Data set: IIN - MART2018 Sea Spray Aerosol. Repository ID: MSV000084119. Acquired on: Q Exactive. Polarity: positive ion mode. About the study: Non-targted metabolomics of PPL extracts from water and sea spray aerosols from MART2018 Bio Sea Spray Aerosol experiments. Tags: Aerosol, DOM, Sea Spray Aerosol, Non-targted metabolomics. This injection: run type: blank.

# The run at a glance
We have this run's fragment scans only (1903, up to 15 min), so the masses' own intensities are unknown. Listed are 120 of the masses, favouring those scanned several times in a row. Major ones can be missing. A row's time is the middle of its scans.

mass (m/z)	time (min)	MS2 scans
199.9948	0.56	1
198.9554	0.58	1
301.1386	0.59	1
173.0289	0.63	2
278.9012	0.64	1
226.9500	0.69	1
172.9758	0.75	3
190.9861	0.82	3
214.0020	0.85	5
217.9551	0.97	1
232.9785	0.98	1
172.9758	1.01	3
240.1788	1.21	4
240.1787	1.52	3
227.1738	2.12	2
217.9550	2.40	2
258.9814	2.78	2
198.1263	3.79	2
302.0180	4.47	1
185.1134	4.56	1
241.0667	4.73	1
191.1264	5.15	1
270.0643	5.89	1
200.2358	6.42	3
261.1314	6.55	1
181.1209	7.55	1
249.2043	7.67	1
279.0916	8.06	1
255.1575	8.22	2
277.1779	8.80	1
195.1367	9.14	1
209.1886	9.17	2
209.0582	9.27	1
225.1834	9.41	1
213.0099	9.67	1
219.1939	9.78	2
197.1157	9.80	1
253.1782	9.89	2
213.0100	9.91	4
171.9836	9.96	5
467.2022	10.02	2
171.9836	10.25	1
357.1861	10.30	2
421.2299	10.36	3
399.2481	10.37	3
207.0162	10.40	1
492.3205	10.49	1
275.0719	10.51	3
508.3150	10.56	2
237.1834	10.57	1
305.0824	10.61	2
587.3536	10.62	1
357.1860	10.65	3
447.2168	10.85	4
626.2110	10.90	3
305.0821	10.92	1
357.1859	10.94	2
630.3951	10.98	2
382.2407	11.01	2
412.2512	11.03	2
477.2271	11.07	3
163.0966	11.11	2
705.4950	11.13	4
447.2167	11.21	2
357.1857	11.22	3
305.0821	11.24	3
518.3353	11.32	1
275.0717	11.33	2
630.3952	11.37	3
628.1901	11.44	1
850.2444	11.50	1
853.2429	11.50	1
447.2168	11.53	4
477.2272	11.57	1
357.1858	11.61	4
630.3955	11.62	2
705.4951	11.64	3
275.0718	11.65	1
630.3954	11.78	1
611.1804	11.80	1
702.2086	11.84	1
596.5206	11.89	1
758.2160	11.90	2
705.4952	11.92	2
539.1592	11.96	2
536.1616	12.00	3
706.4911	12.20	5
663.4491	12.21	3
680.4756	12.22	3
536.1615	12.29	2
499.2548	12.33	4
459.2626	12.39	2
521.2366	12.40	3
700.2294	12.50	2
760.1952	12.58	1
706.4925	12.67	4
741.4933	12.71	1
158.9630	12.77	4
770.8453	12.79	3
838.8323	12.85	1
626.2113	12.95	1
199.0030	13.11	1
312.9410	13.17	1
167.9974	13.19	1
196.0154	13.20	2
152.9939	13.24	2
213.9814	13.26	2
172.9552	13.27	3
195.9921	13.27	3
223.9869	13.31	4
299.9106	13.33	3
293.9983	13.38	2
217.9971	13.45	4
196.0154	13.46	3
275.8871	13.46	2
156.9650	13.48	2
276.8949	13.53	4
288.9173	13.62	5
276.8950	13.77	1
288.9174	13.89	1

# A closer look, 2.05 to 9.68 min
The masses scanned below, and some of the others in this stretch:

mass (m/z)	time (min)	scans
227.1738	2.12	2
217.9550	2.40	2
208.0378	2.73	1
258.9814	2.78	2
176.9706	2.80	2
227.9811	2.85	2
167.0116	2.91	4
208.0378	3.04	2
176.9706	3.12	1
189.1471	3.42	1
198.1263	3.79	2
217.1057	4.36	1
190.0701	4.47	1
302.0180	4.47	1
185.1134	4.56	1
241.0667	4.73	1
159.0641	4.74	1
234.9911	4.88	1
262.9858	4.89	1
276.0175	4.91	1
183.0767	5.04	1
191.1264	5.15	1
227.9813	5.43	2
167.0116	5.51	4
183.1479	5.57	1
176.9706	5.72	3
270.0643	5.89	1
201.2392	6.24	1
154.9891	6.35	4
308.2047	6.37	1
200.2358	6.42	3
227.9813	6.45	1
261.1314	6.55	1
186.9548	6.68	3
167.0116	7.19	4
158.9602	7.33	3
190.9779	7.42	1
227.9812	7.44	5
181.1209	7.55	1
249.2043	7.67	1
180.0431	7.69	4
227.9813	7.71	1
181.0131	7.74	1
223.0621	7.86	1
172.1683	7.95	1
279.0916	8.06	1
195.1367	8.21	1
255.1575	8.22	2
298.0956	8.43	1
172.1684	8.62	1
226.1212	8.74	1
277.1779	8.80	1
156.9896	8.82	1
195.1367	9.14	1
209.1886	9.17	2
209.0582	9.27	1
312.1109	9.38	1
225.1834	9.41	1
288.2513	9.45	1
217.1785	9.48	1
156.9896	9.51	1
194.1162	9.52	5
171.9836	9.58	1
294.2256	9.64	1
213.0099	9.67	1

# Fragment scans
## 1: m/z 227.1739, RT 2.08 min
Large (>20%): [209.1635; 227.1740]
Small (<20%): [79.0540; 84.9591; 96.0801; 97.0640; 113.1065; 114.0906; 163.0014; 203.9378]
The ion is C12H23N2O2+.
Assigned peaks: 79.0540 C6H7+ | 96.0801 C6H10N+ | 97.0640 C6H9O+ | 113.1065 C6H13N2+ | 114.0906 C6H12NO+ | 209.1635 C12H21N2O+ (H2O lost) | 227.1740 C12H23N2O2+ (precursor)

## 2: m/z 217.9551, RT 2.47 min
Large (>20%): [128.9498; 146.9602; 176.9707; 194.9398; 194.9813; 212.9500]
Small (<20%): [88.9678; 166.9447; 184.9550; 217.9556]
Reads as inorganic or metal-containing ion.

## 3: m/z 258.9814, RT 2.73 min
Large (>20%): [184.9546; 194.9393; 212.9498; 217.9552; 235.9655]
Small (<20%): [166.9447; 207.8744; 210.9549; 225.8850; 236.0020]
Reads as inorganic or metal-containing ion.

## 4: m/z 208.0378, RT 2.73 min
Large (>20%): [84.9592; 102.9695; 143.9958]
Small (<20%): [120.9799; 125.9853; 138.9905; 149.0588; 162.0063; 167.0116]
Reads as calcium adduct ion (CaC7H10N3O2+).

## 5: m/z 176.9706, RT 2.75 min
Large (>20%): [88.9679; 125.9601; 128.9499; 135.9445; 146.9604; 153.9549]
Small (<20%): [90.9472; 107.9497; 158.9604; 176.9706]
Reads as inorganic or metal-containing ion.

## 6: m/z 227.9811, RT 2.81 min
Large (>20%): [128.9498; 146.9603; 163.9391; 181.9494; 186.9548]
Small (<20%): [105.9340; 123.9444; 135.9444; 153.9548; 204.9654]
Reads as inorganic or metal-containing ion.

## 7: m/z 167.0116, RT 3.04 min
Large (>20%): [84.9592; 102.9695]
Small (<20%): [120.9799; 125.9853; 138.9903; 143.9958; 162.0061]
Reads as inorganic or metal-containing ion.

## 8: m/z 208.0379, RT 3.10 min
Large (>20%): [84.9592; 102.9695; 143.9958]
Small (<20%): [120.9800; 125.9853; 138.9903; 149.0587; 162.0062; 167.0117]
Reads as calcium adduct ion (CaC7H10N3O2+).

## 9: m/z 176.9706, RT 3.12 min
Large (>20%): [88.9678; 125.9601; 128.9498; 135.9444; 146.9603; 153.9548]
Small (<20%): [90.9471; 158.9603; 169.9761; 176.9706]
Reads as inorganic or metal-containing ion.

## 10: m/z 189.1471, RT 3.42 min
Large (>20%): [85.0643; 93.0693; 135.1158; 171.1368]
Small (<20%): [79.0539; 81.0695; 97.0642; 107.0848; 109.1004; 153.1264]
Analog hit: gamma-Decalactone | CCCCCCC1CCC(=O)O1 | [M+H]+ | delta +18.0106 | +H2O. Ion formula C10H21O3+. The link is tentative.
Assigned peaks: 79.0539 C6H7+ | 81.0695 C6H9+ | 85.0643 C5H9O+ | 93.0693 C7H9+ | 97.0642 C6H9O+ | 107.0848 C8H11+ | 109.1004 C8H13+ | 135.1158 C10H15+ (3 H2O lost) | 153.1264 C10H17O+ (2 H2O lost) | 171.1368 C10H19O2+ (H2O lost)

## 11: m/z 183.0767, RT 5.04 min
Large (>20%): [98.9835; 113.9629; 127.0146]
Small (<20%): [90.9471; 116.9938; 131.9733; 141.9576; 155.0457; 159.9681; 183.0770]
Triethyl phosphate, CCOP(=O)(OCC)OCC; C6H15O4P, [M+H]+. No standard was run.
Assigned peaks: 98.9835 H4O4P+ (C6H12 lost) | 127.0146 C2H8O4P+ (C4H8 lost) | 155.0457 C4H12O4P+ (C2H4 lost) | 183.0770 C6H16O4P+ (precursor)
Possible structures for C6H15O4P [M+H]+ (probability): Triethyl phosphate, CCOP(=O)(OCC)OCC (97%) | other (3%)

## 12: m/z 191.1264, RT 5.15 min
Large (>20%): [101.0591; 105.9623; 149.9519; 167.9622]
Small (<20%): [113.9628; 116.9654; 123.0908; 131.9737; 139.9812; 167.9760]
Best ion formula, uncertain: C9H19O4+. Much of the strong signal is not assigned to this ion.

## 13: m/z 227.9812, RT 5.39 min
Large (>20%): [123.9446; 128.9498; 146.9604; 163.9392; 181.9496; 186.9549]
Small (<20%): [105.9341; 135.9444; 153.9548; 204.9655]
Reads as inorganic or metal-containing ion.

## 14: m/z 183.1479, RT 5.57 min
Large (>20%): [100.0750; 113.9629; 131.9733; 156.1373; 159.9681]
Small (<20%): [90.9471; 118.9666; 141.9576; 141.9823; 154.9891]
Best ion formula, uncertain: C10H19N2O+. This spectrum alone may not be enough to confirm it. Much of the strong signal is not assigned to this ion.

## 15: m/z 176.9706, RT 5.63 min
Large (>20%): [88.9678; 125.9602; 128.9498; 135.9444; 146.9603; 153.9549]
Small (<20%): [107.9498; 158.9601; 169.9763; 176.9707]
Reads as inorganic or metal-containing ion.

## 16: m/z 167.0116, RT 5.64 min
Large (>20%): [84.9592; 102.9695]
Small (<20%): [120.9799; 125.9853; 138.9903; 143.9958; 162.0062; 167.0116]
Reads as inorganic or metal-containing ion.

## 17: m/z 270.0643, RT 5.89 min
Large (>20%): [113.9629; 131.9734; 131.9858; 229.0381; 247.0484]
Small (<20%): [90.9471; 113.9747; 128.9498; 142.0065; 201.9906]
Reads as iron adduct ion (FeC10H18N2O3+).

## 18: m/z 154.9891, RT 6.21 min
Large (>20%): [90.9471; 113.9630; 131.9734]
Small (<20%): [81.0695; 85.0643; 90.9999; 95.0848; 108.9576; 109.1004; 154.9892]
Reads as iron adduct ion (FeC4H7N2O+).

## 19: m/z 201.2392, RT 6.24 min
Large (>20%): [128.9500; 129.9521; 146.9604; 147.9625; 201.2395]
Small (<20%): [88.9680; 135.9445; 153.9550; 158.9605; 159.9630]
No confident formula. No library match.

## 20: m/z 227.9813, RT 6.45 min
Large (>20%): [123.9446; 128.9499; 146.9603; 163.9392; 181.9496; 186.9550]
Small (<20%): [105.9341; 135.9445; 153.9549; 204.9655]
Reads as inorganic or metal-containing ion.

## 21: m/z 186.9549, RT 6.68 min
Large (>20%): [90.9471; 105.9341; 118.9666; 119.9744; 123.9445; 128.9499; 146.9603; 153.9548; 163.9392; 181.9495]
Reads as inorganic or metal-containing ion.

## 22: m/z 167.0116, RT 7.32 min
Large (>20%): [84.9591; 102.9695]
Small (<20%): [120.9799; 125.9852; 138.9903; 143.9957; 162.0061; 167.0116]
Reads as inorganic or metal-containing ion.

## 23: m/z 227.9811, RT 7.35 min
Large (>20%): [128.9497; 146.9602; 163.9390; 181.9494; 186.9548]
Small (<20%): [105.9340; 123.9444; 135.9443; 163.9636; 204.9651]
Reads as inorganic or metal-containing ion.

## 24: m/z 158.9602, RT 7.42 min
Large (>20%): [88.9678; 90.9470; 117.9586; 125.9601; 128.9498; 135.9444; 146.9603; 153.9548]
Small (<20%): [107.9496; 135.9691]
Reads as inorganic or metal-containing ion.

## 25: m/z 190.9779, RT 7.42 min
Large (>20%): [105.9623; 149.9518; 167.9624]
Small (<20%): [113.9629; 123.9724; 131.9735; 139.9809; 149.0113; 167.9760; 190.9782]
Reads as inorganic or metal-containing ion.

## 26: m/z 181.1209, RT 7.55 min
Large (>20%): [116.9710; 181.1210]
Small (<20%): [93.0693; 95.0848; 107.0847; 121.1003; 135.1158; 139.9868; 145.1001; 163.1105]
[M+H]+ of C11H16O2, probably Dihydroactinidiolide, CC1(C)CCCC2(C)OC(=O)C=C12.
Assigned peaks: 93.0693 C7H9+ (C4H8O2 lost) | 95.0848 C7H11+ (C4H6O2 lost) | 107.0847 C8H11+ (C3H6O2 lost) | 121.1003 C9H13+ (C2H4O2 lost) | 135.1158 C10H15+ (CH2O2 lost) | 145.1001 C11H13+ (2 H2O lost) | 163.1105 C11H15O+ (H2O lost) | 181.1210 C11H17O2+ (precursor)
Possible structures for C11H16O2 [M+H]+ (probability): Dihydroactinidiolide, CC1(C)CCCC2(C)OC(=O)C=C12 (87%) | other (13%)

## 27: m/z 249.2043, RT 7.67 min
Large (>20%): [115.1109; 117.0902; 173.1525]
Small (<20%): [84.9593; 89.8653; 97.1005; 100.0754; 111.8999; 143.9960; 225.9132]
Ion C13H29O4+, likely [M+H]+ of C13H28O4; structure open. Class: Organooxygen compounds.
Assigned peaks: 97.1005 C7H13+ | 115.1109 C7H15O+ | 117.0902 C6H13O2+ | 173.1525 C10H21O2+ (C3H8O2 lost)

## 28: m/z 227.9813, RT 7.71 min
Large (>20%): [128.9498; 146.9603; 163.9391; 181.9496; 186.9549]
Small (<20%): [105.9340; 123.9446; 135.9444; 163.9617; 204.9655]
Reads as inorganic or metal-containing ion.

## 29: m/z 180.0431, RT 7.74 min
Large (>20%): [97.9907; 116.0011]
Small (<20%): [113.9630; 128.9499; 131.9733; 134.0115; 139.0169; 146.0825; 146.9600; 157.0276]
Reads as calcium adduct ion (CaC6H10N3O+).

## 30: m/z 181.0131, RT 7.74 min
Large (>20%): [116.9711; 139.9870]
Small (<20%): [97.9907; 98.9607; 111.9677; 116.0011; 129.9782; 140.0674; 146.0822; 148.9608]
Reads as inorganic or metal-containing ion.

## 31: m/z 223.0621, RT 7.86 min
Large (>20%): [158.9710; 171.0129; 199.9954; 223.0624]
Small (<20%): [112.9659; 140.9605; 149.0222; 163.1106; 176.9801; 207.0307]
No confident formula. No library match.

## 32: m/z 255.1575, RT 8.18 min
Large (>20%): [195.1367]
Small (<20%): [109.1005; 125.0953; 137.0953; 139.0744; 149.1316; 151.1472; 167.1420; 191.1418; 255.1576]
The ion is C14H23O4+.
Assigned peaks: 109.1005 C8H13+ | 125.0953 C8H13O+ | 137.0953 C9H13O+ | 139.0744 C8H11O2+ | 149.1316 C11H17+ | 151.1472 C11H19+ | 167.1420 C11H19O+ (C3H4O3 lost) | 191.1418 C13H19O+ (CH2O2 + H2O lost) | 195.1367 C12H19O2+ (C2H4O2 lost) | 255.1576 C14H23O4+ (precursor)

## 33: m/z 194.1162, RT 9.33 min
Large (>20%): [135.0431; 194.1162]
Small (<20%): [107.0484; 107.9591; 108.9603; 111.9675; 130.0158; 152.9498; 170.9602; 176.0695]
The ion is C11H16NO2+.
Assigned peaks: 107.0484 C7H7O+ (C4H9NO lost) | 135.0431 C8H7O2+ (C3H9N lost) | 194.1162 C11H16NO2+ (precursor)
Possible structures for C11H16NO2 [M]+ (probability): (4-carboxyphenyl)methyl-trimethylazanium, C[N+](C)(C)Cc1ccc(C(=O)O)cc1 (30%) | other (70%)

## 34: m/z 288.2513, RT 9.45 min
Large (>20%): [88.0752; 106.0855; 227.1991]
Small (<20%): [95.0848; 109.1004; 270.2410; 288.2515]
[M+H]+ of C16H33NO3: Lauryl diethanolamide, CCCCCCCCCCCC(=O)N(CCO)CCO, or an isomer much like it. Class: Fatty Acyls.
Assigned peaks: 88.0752 C4H10NO+ | 106.0855 C4H12NO2+ | 227.1991 C14H27O2+ (C2H7NO lost) | 288.2515 C16H34NO3+ (precursor)
Possible structures for C16H33NO3 [M+H]+ (probability): Lauryl diethanolamide, CCCCCCCCCCCC(=O)N(CCO)CCO (16%) | other (84%)

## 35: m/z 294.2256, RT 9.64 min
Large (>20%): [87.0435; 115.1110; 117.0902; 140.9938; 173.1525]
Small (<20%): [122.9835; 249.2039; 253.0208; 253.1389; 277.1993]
Ion C14H32NO5+, likely [M+NH4]+ of C14H28O5; structure open.
Assigned peaks: 87.0435 C4H7O2+ | 115.1110 C7H15O+ | 117.0902 C6H13O2+ | 173.1525 C10H21O2+ | 249.2039 C13H29O4+ (CH3NO lost) | 277.1993 C14H29O5+ (NH3 lost)
Possible structures for C14H28O5 [M+NH4]+ (probability): 2-[2-(2-butoxypropoxy)propoxy]propyl formate, CCCCOC(C)COC(C)COC(C)COC=O (9%) | CCCCOCC(C)OCC(C)OCC(C)OC=O (in silico) (7%) | CCCCOCCCOCCCOCCCOC=O (in silico) (3%) | 2-[2-(2-butan-2-yloxypropoxy)propoxy]propyl formate, CCC(C)OC(C)COC(C)COC(C)COC=O (3%) | other (78%)

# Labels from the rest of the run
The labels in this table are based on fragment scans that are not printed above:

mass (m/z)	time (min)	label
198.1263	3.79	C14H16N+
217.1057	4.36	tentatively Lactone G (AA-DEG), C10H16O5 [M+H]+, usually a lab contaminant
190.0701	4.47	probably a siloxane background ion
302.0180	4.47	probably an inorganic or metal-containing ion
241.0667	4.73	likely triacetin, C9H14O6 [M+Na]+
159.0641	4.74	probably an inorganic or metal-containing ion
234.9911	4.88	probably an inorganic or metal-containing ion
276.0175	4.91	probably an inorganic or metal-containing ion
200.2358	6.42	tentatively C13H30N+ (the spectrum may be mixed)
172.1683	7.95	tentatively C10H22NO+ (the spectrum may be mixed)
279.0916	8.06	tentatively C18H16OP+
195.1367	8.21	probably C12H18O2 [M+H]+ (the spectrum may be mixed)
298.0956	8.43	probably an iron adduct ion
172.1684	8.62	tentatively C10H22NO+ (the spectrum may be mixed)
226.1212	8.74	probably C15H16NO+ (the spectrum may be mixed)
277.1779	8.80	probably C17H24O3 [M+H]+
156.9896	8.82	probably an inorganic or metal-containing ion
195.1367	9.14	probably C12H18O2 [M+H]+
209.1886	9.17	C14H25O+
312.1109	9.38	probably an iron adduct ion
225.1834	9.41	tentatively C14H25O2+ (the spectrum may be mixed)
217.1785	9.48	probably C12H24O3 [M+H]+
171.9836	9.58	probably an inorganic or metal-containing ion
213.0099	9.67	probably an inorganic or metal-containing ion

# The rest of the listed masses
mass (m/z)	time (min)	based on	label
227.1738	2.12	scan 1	C12H23N2O2+
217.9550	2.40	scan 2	probably an inorganic or metal-containing ion
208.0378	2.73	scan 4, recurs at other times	probably a calcium adduct ion (perhaps background, or a peak's tail)
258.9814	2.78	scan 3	probably an inorganic or metal-containing ion
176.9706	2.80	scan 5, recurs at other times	probably an inorganic or metal-containing ion (perhaps background, or a peak's tail)
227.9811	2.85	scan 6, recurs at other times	probably an inorganic or metal-containing ion (perhaps background, or a peak's tail)
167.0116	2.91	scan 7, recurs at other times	probably an inorganic or metal-containing ion (perhaps background, or a peak's tail)
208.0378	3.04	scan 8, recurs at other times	probably a calcium adduct ion (perhaps background, or a peak's tail)
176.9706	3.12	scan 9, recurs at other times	probably an inorganic or metal-containing ion (perhaps background, or a peak's tail)
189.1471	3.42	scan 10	C10H21O3+
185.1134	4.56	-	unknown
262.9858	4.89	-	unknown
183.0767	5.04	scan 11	Triethyl phosphate, C6H15O4P [M+H]+, usually a lab contaminant
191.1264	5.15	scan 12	tentatively C9H19O4+ (the spectrum may be mixed)
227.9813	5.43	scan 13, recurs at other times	probably an inorganic or metal-containing ion (perhaps background, or a peak's tail)
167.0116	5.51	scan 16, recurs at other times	probably an inorganic or metal-containing ion (perhaps background, or a peak's tail)
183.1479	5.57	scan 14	tentatively C10H19N2O+ (the spectrum may be mixed)
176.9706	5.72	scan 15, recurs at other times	probably an inorganic or metal-containing ion (perhaps background, or a peak's tail)
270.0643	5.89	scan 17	probably an iron adduct ion
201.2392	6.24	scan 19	unknown
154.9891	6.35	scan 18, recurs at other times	probably an iron adduct ion (perhaps background, or a peak's tail)
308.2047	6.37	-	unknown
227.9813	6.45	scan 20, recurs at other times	probably an inorganic or metal-containing ion (perhaps background, or a peak's tail)
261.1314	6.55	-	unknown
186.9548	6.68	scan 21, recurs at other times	probably an inorganic or metal-containing ion (perhaps background, or a peak's tail)
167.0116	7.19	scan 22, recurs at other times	probably an inorganic or metal-containing ion (perhaps background, or a peak's tail)
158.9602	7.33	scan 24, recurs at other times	probably an inorganic or metal-containing ion (perhaps background, or a peak's tail)
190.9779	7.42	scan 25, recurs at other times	probably an inorganic or metal-containing ion (perhaps background, or a peak's tail)
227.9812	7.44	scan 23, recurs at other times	probably an inorganic or metal-containing ion (perhaps background, or a peak's tail)
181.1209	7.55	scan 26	likely Dihydroactinidiolide, C11H16O2 [M+H]+
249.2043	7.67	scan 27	probably C13H28O4 [M+H]+
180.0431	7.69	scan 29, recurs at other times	probably a calcium adduct ion (perhaps background, or a peak's tail)
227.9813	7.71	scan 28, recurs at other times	probably an inorganic or metal-containing ion (perhaps background, or a peak's tail)
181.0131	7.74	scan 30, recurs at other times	probably an inorganic or metal-containing ion (perhaps background, or a peak's tail)
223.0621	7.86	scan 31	unknown
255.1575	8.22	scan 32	C14H23O4+
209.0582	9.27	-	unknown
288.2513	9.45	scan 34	Lauryl diethanolamide or an isomer, C16H33NO3 [M+H]+, usually a lab contaminant
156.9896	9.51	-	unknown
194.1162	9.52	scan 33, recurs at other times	C11H16NO2+ (perhaps background, or a peak's tail)
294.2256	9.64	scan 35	probably C14H28O5 [M+NH4]+